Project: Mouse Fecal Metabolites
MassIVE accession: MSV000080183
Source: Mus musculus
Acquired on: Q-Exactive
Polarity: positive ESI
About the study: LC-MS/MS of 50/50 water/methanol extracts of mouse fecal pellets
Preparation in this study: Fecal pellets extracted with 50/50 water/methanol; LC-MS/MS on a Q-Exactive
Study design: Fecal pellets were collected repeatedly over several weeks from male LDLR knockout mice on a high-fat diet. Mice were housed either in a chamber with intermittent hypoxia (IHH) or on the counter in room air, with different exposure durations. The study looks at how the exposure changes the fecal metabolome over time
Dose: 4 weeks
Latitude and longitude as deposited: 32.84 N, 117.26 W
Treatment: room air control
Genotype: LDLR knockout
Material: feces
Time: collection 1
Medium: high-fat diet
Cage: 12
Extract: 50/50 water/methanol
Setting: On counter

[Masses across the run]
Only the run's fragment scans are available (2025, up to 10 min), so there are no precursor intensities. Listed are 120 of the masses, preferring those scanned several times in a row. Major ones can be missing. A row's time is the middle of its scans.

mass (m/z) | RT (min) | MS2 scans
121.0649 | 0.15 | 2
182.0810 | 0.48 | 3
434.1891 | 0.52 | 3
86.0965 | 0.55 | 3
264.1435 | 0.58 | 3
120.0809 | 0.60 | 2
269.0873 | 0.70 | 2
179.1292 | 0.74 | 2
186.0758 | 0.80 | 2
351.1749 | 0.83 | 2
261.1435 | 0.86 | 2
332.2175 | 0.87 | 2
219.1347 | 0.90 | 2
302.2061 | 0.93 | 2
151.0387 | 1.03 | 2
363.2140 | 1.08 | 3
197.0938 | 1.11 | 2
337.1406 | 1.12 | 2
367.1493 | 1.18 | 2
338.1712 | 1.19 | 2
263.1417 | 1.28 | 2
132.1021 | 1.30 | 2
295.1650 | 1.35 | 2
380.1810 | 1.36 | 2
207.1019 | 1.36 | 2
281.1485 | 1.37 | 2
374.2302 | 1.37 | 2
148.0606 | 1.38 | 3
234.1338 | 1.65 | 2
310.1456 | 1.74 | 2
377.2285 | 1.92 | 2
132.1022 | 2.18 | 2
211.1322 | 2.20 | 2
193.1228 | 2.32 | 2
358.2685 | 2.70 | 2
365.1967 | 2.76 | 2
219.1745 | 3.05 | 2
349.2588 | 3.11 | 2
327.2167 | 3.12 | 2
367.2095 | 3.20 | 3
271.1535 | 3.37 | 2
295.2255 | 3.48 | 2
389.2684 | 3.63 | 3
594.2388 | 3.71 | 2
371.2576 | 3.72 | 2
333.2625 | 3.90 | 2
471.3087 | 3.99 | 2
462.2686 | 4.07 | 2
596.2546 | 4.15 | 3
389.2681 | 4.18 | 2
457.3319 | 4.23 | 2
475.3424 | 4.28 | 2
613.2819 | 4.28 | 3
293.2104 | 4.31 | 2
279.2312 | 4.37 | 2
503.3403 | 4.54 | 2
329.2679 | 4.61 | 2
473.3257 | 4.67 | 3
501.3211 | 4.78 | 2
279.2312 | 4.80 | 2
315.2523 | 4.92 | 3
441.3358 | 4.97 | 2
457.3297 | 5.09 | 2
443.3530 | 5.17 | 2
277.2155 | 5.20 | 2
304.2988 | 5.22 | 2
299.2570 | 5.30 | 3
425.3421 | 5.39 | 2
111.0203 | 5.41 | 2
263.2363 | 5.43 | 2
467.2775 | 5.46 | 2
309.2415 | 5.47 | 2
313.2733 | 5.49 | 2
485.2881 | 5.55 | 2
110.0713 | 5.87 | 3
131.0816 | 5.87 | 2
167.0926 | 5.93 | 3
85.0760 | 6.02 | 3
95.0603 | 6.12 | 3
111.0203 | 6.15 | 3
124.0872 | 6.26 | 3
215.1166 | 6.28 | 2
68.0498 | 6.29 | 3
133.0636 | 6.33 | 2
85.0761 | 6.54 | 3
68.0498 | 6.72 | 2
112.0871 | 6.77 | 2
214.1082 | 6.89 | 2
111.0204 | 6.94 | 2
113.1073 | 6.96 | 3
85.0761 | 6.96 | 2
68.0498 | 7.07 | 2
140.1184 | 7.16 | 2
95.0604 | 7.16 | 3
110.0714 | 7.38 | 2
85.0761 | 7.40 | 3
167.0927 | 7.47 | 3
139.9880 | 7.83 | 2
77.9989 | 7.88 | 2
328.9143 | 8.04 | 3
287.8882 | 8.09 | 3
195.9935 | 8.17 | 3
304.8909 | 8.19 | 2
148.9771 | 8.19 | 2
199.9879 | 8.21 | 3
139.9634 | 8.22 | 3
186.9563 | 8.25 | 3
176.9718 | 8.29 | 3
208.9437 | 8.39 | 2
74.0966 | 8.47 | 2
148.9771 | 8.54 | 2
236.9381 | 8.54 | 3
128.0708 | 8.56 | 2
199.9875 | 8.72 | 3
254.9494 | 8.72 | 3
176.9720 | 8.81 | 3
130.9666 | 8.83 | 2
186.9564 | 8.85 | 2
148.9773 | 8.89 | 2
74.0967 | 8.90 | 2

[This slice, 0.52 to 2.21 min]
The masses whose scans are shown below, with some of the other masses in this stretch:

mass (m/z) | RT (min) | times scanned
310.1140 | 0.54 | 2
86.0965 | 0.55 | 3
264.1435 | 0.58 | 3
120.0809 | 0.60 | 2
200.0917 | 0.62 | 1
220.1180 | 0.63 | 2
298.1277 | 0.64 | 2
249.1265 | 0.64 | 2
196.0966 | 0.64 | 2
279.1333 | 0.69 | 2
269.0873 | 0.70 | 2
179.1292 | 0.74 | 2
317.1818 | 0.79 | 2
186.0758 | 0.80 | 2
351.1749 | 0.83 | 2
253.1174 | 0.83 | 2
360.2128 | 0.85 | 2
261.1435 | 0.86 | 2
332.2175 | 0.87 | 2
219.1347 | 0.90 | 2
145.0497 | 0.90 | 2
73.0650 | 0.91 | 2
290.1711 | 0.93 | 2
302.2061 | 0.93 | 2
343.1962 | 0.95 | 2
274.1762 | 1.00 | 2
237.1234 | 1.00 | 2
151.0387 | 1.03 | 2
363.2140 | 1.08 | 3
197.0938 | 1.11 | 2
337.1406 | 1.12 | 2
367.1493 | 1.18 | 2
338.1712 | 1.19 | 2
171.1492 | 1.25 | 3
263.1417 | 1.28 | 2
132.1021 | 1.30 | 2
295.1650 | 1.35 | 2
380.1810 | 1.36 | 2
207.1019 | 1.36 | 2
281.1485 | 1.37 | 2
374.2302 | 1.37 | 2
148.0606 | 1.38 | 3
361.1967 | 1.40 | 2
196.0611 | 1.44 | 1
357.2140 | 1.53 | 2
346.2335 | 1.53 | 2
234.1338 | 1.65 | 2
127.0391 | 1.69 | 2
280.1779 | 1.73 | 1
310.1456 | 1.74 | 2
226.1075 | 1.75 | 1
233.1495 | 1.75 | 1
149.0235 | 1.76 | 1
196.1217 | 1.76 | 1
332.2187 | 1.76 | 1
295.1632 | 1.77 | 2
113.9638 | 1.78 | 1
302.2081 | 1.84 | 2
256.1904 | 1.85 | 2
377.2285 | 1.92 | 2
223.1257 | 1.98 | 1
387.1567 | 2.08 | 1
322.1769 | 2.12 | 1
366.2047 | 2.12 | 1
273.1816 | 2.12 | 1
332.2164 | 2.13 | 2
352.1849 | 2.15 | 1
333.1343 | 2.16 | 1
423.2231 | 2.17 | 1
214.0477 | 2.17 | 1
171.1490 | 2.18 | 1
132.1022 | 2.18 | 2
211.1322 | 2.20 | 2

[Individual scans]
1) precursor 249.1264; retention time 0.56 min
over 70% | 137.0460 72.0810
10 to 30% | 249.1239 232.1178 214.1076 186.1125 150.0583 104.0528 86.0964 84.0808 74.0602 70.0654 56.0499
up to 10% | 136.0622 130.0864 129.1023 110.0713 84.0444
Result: Ion formula C10H21N2O3S+; adduct and structure open. Class: Carboxylic acids and derivatives.
Assigned peaks: 56.0499 = C3H6N+ (C7H15NO3S lost); 70.0654 = C4H8N+ (C6H13NO3S lost); 72.0810 = C4H10N+ (C6H11NO3S lost); 74.0602 = C3H8NO+ (C7H13NO2S lost); 84.0444 = C4H6NO+ (C6H15NO2S lost); 84.0808 = C5H10N+ (C5H11NO3S lost); 86.0964 = C5H12N+ (C5H9NO3S lost); 104.0528 = C4H10NS+ (C6H11NO3 lost); 129.1023 = C6H13N2O+ (C4H8O2S lost); 130.0864 = C6H12NO2+ (C4H9NOS lost); 150.0583 = C5H12NO2S+ (C5H9NO lost); 186.1125 = C9H16NO3+ (CH5NS lost); 249.1239 = C10H21N2O3S+ precursor

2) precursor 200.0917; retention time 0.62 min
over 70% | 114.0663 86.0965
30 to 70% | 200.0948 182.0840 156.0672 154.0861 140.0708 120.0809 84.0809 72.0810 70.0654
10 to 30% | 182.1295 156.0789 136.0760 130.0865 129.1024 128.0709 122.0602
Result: Mass differences fit CH2O2 to 154.0861, C2H4O2 to 140.0708, CH2O2 + H2O to 136.0760. By mass alone: 120.0809 C8H10N+, 86.0965 C5H12N+, 84.0809 C5H10N+, 72.0810 C4H10N+, 70.0654 C4H8N+. Commonly read as 120.0809 (phenylalanine immonium), 86.0965 (leucine or isoleucine immonium), 84.0809 (lysine or pipecolate immonium), though other structures fit.

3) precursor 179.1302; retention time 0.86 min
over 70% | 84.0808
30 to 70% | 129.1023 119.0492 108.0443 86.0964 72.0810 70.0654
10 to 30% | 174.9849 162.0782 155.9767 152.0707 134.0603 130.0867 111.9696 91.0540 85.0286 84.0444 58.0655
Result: Tentative composition C9H15N4+. The call may need more than this one scan.

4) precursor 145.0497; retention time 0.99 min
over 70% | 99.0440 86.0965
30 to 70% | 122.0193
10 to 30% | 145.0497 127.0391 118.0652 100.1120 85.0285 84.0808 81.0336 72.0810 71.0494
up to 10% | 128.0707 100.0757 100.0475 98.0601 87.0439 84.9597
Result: Mass differences fit H2O to 127.0391, CH2O2 to 99.0440, C2H4O2 to 85.0285, C2H2O3 to 71.0494. By mass alone: 87.0439 C4H7O2+, 85.0285 C4H5O2+.

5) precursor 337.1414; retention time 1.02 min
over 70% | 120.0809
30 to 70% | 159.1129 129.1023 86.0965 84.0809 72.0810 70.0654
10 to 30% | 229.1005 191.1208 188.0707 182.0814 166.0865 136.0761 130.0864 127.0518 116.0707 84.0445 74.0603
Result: Tentative composition C16H21N2O6+. A better scan would help confirm this.
Assigned peaks: 70.0654 = C4H8N+; 72.0810 = C4H10N+; 74.0603 = C3H8NO+; 84.0445 = C4H6NO+; 84.0809 = C5H10N+; 86.0965 = C5H12N+; 116.0707 = C5H10NO2+; 120.0809 = C8H10N+; 129.1023 = C6H13N2O+; 130.0864 = C6H12NO2+; 136.0761 = C8H10NO+; 159.1129 = C7H15N2O2+ (C9H6O4 lost); 166.0865 = C9H12NO2+ (C7H9NO4 lost); 182.0814 = C9H12NO3+ (C7H9NO3 lost); 188.0707 = C11H10NO2+ (C5H11NO4 lost)

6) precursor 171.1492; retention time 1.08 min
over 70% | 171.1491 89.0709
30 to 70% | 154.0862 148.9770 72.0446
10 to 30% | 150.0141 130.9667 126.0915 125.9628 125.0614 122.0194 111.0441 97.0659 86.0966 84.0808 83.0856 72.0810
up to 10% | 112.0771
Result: C9H19N2O+; most likely C9H18N2O as [M+H]+. No structure assigned.
Assigned peaks: 72.0446 = C3H6NO+ (C6H13N lost); 72.0810 = C4H10N+ (C5H9NO lost); 83.0856 = C6H11+ (C3H8N2O lost); 84.0808 = C5H10N+ (C4H9NO lost); 86.0966 = C5H12N+ (C4H7NO lost); 89.0709 = C3H9N2O+ (C6H10 lost); 97.0659 = C6H9O+ (C3H10N2 lost); 126.0915 = C7H12NO+ (C2H7N lost); 171.1491 = C9H19N2O+ precursor

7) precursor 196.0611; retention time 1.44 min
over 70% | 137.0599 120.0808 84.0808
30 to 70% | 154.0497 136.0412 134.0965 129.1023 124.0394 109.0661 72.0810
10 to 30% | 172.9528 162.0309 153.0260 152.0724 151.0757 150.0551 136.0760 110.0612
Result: Tentative composition C9H10NO4+.

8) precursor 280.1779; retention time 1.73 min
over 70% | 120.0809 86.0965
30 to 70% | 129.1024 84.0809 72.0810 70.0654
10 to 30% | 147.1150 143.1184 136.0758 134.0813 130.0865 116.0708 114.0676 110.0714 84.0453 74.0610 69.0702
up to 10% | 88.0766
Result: By mass alone: 120.0809 C8H10N+, 116.0708 C5H10NO2+, 88.0766 C4H10NO+, 86.0965 C5H12N+, 84.0809 C5H10N+, 74.0610 C3H8NO+, 72.0810 C4H10N+, 70.0654 C4H8N+, 69.0702 C5H9+. Commonly read as 120.0809 (phenylalanine immonium), 86.0965 (leucine or isoleucine immonium), 84.0809 (lysine or pipecolate immonium), though other structures fit.

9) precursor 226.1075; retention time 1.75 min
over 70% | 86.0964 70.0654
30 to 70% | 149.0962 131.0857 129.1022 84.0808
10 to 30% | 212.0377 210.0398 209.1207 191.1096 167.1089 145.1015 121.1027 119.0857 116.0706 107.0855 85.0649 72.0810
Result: Tentative composition C11H16NO4+.
Assigned peaks: 70.0654 = C4H8N+ (C7H8O4 lost); 72.0810 = C4H10N+ (C7H6O4 lost); 84.0808 = C5H10N+ (C6H6O4 lost); 85.0649 = C5H9O+ (C6H7NO3 lost); 86.0964 = C5H12N+ (C6H4O4 lost); 107.0855 = C8H11+ (C3H5NO4 lost); 116.0706 = C5H10NO2+ (C6H6O2 lost); 119.0857 = C9H11+ (C2H5NO4 lost); 131.0857 = C10H11+ (CH5NO4 lost); 149.0962 = C10H13O+ (CH3NO3 lost)

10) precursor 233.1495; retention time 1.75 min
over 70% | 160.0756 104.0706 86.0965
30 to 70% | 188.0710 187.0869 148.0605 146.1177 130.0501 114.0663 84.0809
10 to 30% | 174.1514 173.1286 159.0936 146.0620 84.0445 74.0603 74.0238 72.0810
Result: C10H21N2O4+; most likely C10H20N2O4 as [M+H]+. No structure assigned.
Assigned peaks: 72.0810 = C4H10N+ (C6H11NO4 lost); 74.0238 = C2H4NO2+ (C8H17NO2 lost); 74.0603 = C3H8NO+ (C7H13NO3 lost); 84.0445 = C4H6NO+ (C6H15NO3 lost); 84.0809 = C5H10N+ (C5H11NO4 lost); 86.0965 = C5H12N+ (C5H9NO4 lost); 104.0706 = C4H10NO2+ (C6H11NO2 lost); 130.0501 = C5H8NO3+ (C5H13NO lost); 146.1177 = C7H16NO2+ (C3H5NO2 lost); 148.0605 = C5H10NO4+ (C5H11N lost); 173.1286 = C8H17N2O2+ (C2H4O2 lost)

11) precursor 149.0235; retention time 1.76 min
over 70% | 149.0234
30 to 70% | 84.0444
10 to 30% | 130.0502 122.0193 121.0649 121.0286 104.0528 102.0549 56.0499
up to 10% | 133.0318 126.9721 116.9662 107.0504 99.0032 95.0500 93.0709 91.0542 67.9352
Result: Tentative composition C8H5O3+. Much of the strong signal is not assigned to this ion.

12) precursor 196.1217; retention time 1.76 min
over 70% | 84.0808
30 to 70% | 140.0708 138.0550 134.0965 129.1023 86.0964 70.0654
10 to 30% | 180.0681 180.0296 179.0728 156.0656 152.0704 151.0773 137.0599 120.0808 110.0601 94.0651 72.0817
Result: By mass alone: 134.0965 C9H12N+, 120.0808 C8H10N+, 86.0964 C5H12N+, 72.0817 C4H10N+. Commonly read as 120.0808 (phenylalanine immonium), 86.0964 (leucine or isoleucine immonium), though other structures fit.

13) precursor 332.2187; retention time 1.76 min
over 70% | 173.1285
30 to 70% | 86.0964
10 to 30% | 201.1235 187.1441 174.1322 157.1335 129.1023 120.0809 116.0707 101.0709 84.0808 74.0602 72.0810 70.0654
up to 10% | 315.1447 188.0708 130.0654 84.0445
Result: C15H30N3O5+; most likely C15H29N3O5 as [M+H]+. No structure assigned.
Assigned peaks: 70.0654 = C4H8N+; 72.0810 = C4H10N+; 74.0602 = C3H8NO+; 84.0445 = C4H6NO+; 84.0808 = C5H10N+; 86.0964 = C5H12N+; 101.0709 = C4H9N2O+; 116.0707 = C5H10NO2+; 120.0809 = C8H10N+; 129.1023 = C6H13N2O+; 130.0654 = C9H8N+; 157.1335 = C8H17N2O+ (C7H13NO4 lost); 173.1285 = C8H17N2O2+ (C7H13NO3 lost); 187.1441 = C9H19N2O2+ (C6H11NO3 lost); 201.1235 = C9H17N2O3+ (C6H13NO2 lost)
Structure candidates for C15H29N3O5 [M+H]+, most likely first: Thr-Val-Leu, CC(C)CC(NC(=O)C(NC(=O)C(N)C(C)O)C(C)C)C(=O)O, p=20%; Thr-Val-Ile, CCC(C)C(NC(=O)C(NC(=O)C(N)C(C)O)C(C)C)C(=O)O, p=14%; something else, p=66%

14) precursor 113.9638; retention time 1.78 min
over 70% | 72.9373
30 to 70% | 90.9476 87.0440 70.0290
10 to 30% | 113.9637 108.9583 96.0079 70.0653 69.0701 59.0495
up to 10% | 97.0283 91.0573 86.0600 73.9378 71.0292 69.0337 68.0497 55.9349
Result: Probably not a sample metabolite as such: iron adduct ion, FeC2H4NO+.

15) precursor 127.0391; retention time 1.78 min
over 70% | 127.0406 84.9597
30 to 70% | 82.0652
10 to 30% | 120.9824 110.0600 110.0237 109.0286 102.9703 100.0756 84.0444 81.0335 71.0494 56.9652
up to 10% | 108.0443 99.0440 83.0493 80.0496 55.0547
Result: Mass differences fit H2O to 109.0286, CH2O2 to 81.0335. By mass alone: 55.0547 C4H7+.

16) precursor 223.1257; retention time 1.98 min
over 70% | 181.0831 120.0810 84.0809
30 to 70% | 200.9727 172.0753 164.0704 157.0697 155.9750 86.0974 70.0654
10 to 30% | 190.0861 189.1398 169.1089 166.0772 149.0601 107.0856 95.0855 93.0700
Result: By mass alone: 120.0810 C8H10N+, 107.0856 C8H11+, 95.0855 C7H11+, 93.0700 C7H9+, 86.0974 C5H12N+, 84.0809 C5H10N+, 70.0654 C4H8N+. Commonly read as 120.0810 (phenylalanine immonium), 86.0974 (leucine or isoleucine immonium), 84.0809 (lysine or pipecolate immonium), though other structures fit.

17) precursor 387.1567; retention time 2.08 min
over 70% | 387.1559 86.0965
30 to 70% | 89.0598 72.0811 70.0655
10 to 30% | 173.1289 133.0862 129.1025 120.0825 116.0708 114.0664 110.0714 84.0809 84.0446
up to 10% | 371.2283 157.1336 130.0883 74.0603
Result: By mass alone: 116.0708 C5H10NO2+, 89.0598 C4H9O2+, 86.0965 C5H12N+, 84.0809 C5H10N+, 84.0446 C4H6NO+, 74.0603 C3H8NO+, 72.0811 C4H10N+, 70.0655 C4H8N+. Commonly read as 89.0598 (polyethylene glycol unit), 86.0965 (leucine or isoleucine immonium), 84.0809 (lysine or pipecolate immonium), though other structures fit.

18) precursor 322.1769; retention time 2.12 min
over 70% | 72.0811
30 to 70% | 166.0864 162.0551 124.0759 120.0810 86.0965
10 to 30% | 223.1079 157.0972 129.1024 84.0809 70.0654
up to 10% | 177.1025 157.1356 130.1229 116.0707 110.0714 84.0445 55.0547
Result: Tentatively Val-Gly-Phe, CC(C)C(N)C(=O)NCC(=O)NC(Cc1ccccc1)C(=O)O or a related isomer (C16H23N3O4, [M+H]+).
Assigned peaks: 55.0547 = C4H7+; 70.0654 = C4H8N+; 72.0811 = C4H10N+; 84.0445 = C4H6NO+; 84.0809 = C5H10N+; 86.0965 = C5H12N+; 110.0714 = C5H8N3+; 116.0707 = C5H10NO2+; 120.0810 = C8H10N+; 124.0759 = C7H10NO+ (C9H14N2O3 lost); 129.1024 = C6H13N2O+ (C10H11NO3 lost); 130.1229 = C7H16NO+ (C9H8N2O3 lost); 157.0972 = C7H13N2O2+ (C9H11NO2 lost); 162.0551 = C9H8NO2+ (C7H16N2O2 lost); 166.0864 = C9H12NO2+ (C7H12N2O2 lost); 177.1025 = C10H13N2O+ (C6H11NO3 lost); 223.1079 = C11H15N2O3+ (C5H9NO lost)
Structure candidates for C16H23N3O4 [M+H]+, most likely first: Val-Gly-Phe, CC(C)C(N)C(=O)NCC(=O)NC(Cc1ccccc1)C(=O)O, p=33%; something else, p=67%

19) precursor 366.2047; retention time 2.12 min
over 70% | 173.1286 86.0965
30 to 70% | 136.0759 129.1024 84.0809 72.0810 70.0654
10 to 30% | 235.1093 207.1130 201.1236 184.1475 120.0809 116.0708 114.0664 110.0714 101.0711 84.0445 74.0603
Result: Tentatively Ser-Ile-Phe, CCC(C)C(NC(=O)C(N)CO)C(=O)NC(Cc1ccccc1)C(=O)O or a related isomer (C18H27N3O5, [M+H]+). Class: Polypeptides.
Assigned peaks: 70.0654 = C4H8N+; 72.0810 = C4H10N+; 74.0603 = C3H8NO+; 84.0445 = C4H6NO+; 84.0809 = C5H10N+; 86.0965 = C5H12N+; 101.0711 = C4H9N2O+; 110.0714 = C5H8N3+; 114.0664 = C4H8N3O+; 116.0708 = C5H10NO2+; 120.0809 = C8H10N+; 129.1024 = C6H13N2O+; 136.0759 = C8H10NO+; 173.1286 = C8H17N2O2+ (C10H11NO3 lost); 201.1236 = C9H17N2O3+ (C9H11NO2 lost); 207.1130 = C11H15N2O2+ (C7H13NO3 lost); 235.1093 = C12H15N2O3+ (C6H13NO2 lost)

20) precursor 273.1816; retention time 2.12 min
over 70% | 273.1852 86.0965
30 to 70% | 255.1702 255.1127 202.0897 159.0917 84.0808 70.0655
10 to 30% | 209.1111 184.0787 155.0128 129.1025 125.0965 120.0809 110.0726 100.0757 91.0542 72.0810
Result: Mass differences fit H2O to 255.1702. By mass alone: 91.0542 C7H7+, 86.0965 C5H12N+, 84.0808 C5H10N+, 72.0810 C4H10N+, 70.0655 C4H8N+. Commonly read as 91.0542 (benzyl or tropylium), 86.0965 (leucine or isoleucine immonium), 84.0808 (lysine or pipecolate immonium), though other structures fit.

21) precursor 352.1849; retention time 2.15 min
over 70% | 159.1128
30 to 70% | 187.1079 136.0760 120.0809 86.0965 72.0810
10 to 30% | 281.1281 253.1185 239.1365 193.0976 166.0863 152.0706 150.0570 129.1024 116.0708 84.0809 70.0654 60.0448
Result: Tentatively Val-Ser-Phe, CC(C)C(N)C(=O)NC(CO)C(=O)NC(Cc1ccccc1)C(=O)O or a related isomer (C17H25N3O5, [M+H]+). Class: Polypeptides.
Assigned peaks: 60.0448 = C2H6NO+; 70.0654 = C4H8N+; 72.0810 = C4H10N+; 84.0809 = C5H10N+; 86.0965 = C5H12N+; 116.0708 = C5H10NO2+; 120.0809 = C8H10N+; 129.1024 = C6H13N2O+; 136.0760 = C8H10NO+; 152.0706 = C8H10NO2+; 159.1128 = C7H15N2O2+ (C10H11NO3 lost); 166.0863 = C9H12NO2+ (C8H14N2O3 lost); 187.1079 = C8H15N2O3+ (C9H11NO2 lost); 193.0976 = C10H13N2O2+ (C7H13NO3 lost); 253.1185 = C12H17N2O4+ (C5H9NO lost); 281.1281 = C17H17N2O2+

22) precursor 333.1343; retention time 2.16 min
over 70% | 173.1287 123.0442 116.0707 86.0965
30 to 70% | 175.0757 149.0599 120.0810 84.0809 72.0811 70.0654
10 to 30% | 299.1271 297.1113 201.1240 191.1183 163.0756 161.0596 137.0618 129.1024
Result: By mass alone: 120.0810 C8H10N+, 116.0707 C5H10NO2+, 86.0965 C5H12N+, 84.0809 C5H10N+, 72.0811 C4H10N+, 70.0654 C4H8N+. Commonly read as 120.0810 (phenylalanine immonium), 86.0965 (leucine or isoleucine immonium), 84.0809 (lysine or pipecolate immonium), though other structures fit. Ranked ion formulas (unconfirmed): C19H17N4O2+ 0.25.

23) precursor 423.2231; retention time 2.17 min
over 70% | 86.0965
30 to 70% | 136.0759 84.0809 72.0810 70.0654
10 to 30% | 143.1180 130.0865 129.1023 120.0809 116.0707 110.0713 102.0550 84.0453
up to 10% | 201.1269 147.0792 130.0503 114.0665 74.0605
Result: Tentatively Ile-Gln-Tyr, CCC(C)C(N)C(=O)NC(CCC(N)=O)C(=O)NC(Cc1ccc(O)cc1)C(=O)O or a related isomer (C20H30N4O6, [M+H]+).
Assigned peaks: 70.0654 = C4H8N+; 72.0810 = C4H10N+; 74.0605 = C3H8NO+; 84.0453 = C4H6NO+; 84.0809 = C5H10N+; 86.0965 = C5H12N+; 102.0550 = C4H8NO2+; 110.0713 = C5H8N3+; 114.0665 = C4H8N3O+; 116.0707 = C5H10NO2+; 120.0809 = C8H10N+; 129.1023 = C6H13N2O+; 130.0503 = C5H8NO3+; 130.0865 = C6H12NO2+; 136.0759 = C8H10NO+; 143.1180 = C7H15N2O+; 201.1269 = C14H17O+
Structure candidates for C20H30N4O6 [M+H]+, most likely first: Ile-Gln-Tyr, CCC(C)C(N)C(=O)NC(CCC(N)=O)C(=O)NC(Cc1ccc(O)cc1)C(=O)O, p=22%; Leu-Gln-Tyr, CC(C)CC(N)C(=O)NC(CCC(N)=O)C(=O)NC(Cc1ccc(O)cc1)C(=O)O, p=4%; something else, p=74%

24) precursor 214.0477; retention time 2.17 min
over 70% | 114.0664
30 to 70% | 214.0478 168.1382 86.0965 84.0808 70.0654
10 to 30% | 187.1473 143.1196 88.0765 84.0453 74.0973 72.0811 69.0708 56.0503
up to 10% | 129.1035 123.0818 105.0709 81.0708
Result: Tentative composition C10H9NNaO3+. A better scan would help confirm this. Much of the strong signal is not assigned to this ion.

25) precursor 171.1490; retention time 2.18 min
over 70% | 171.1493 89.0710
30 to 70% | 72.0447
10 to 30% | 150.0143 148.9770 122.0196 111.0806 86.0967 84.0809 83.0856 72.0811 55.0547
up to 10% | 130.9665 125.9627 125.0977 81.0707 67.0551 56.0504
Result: Tentatively 3-Cyclohexyl-1,1-dimethylurea, CN(C)C(=O)NC1CCCCC1 (C9H18N2O, [M+H]+).
Assigned peaks: 55.0547 = C4H7+ (C5H12N2O lost); 56.0504 = C3H6N+ (C6H13NO lost); 67.0551 = C5H7+ (C4H12N2O lost); 72.0447 = C3H6NO+ (C6H13N lost); 72.0811 = C4H10N+ (C5H9NO lost); 81.0707 = C6H9+ (C3H10N2O lost); 83.0856 = C6H11+ (C3H8N2O lost); 84.0809 = C5H10N+ (C4H9NO lost); 86.0967 = C5H12N+ (C4H7NO lost); 89.0710 = C3H9N2O+ (C6H10 lost); 111.0806 = C7H11O+ (C2H8N2 lost); 171.1493 = C9H19N2O+ precursor
Structure candidates for C9H18N2O [M+H]+, most likely first: 3-Cyclohexyl-1,1-dimethylurea, CN(C)C(=O)NC1CCCCC1, p=60%; something else, p=40%

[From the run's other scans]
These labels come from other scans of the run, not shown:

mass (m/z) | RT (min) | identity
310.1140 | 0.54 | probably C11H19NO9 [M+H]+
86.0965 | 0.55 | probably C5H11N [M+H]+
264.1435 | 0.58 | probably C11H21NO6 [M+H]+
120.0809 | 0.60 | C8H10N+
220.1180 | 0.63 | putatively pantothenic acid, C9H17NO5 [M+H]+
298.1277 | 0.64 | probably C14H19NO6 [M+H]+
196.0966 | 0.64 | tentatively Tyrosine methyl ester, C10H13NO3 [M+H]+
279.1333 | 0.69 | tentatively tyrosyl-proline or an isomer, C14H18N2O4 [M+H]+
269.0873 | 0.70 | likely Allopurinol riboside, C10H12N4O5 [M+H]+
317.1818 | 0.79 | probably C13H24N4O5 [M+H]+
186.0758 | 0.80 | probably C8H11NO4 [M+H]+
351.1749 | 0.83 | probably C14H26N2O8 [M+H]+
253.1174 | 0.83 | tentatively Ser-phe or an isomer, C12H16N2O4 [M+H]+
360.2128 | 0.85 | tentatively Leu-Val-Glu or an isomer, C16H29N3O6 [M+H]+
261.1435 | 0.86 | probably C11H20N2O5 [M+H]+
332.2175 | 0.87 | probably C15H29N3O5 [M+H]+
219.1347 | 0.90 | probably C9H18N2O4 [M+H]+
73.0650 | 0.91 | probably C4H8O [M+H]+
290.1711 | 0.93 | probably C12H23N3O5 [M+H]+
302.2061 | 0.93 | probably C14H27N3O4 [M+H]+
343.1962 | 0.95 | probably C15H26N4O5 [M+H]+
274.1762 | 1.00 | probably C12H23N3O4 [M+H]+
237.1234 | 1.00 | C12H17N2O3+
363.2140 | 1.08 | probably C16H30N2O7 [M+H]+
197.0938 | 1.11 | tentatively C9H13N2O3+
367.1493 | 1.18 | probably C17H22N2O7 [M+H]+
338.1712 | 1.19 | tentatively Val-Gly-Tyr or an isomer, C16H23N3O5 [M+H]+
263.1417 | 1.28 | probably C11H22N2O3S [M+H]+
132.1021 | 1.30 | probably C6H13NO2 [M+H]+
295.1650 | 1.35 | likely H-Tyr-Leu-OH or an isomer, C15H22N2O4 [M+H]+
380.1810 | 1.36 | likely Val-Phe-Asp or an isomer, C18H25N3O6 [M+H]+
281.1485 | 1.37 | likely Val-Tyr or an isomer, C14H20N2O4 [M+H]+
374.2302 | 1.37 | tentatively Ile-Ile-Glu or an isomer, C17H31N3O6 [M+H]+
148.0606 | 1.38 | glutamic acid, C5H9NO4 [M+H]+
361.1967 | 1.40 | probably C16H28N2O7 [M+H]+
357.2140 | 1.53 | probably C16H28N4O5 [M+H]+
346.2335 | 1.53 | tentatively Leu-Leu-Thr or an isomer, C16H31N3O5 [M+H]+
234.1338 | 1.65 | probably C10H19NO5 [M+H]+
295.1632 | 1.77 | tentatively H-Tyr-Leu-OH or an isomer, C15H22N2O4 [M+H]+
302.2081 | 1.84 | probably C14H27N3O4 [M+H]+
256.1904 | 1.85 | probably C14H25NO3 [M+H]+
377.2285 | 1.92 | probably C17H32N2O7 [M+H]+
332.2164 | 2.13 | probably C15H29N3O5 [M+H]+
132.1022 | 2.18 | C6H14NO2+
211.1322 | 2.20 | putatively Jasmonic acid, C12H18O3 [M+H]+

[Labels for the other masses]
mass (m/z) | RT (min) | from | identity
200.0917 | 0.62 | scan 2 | unknown
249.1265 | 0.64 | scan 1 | C10H21N2O3S+
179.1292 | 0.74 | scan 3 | tentatively C9H15N4+
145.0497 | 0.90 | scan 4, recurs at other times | unknown (perhaps background, or a peak's tail)
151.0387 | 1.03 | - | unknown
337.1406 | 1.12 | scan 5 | tentatively C16H21N2O6+
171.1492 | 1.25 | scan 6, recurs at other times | probably C9H18N2O [M+H]+ (perhaps background, or a peak's tail)
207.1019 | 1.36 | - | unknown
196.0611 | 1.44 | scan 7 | tentatively C9H10NO4+
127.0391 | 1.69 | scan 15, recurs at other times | unknown (perhaps background, or a peak's tail)
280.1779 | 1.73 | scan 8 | unknown
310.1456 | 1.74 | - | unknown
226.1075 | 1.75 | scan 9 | tentatively C11H16NO4+
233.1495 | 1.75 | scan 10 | probably C10H20N2O4 [M+H]+
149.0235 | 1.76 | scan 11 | tentatively C8H5O3+ (the spectrum may be mixed)
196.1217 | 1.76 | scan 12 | unknown
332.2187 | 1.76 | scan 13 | probably C15H29N3O5 [M+H]+
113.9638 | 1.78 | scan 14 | probably an iron adduct ion
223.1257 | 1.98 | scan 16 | unknown
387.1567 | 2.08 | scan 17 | unknown
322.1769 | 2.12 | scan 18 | tentatively Val-Gly-Phe or an isomer, C16H23N3O4 [M+H]+
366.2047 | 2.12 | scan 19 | tentatively Ser-Ile-Phe or an isomer, C18H27N3O5 [M+H]+
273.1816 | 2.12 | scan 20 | unknown
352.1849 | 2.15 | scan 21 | tentatively Val-Ser-Phe or an isomer, C17H25N3O5 [M+H]+
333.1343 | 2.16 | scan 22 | unknown
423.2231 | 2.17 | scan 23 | tentatively Ile-Gln-Tyr or an isomer, C20H30N4O6 [M+H]+
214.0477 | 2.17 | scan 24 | tentatively C10H9NNaO3+ (the spectrum may be mixed)
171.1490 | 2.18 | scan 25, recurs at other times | tentatively 3-Cyclohexyl-1,1-dimethylurea, C9H18N2O [M+H]+ (perhaps background, or a peak's tail)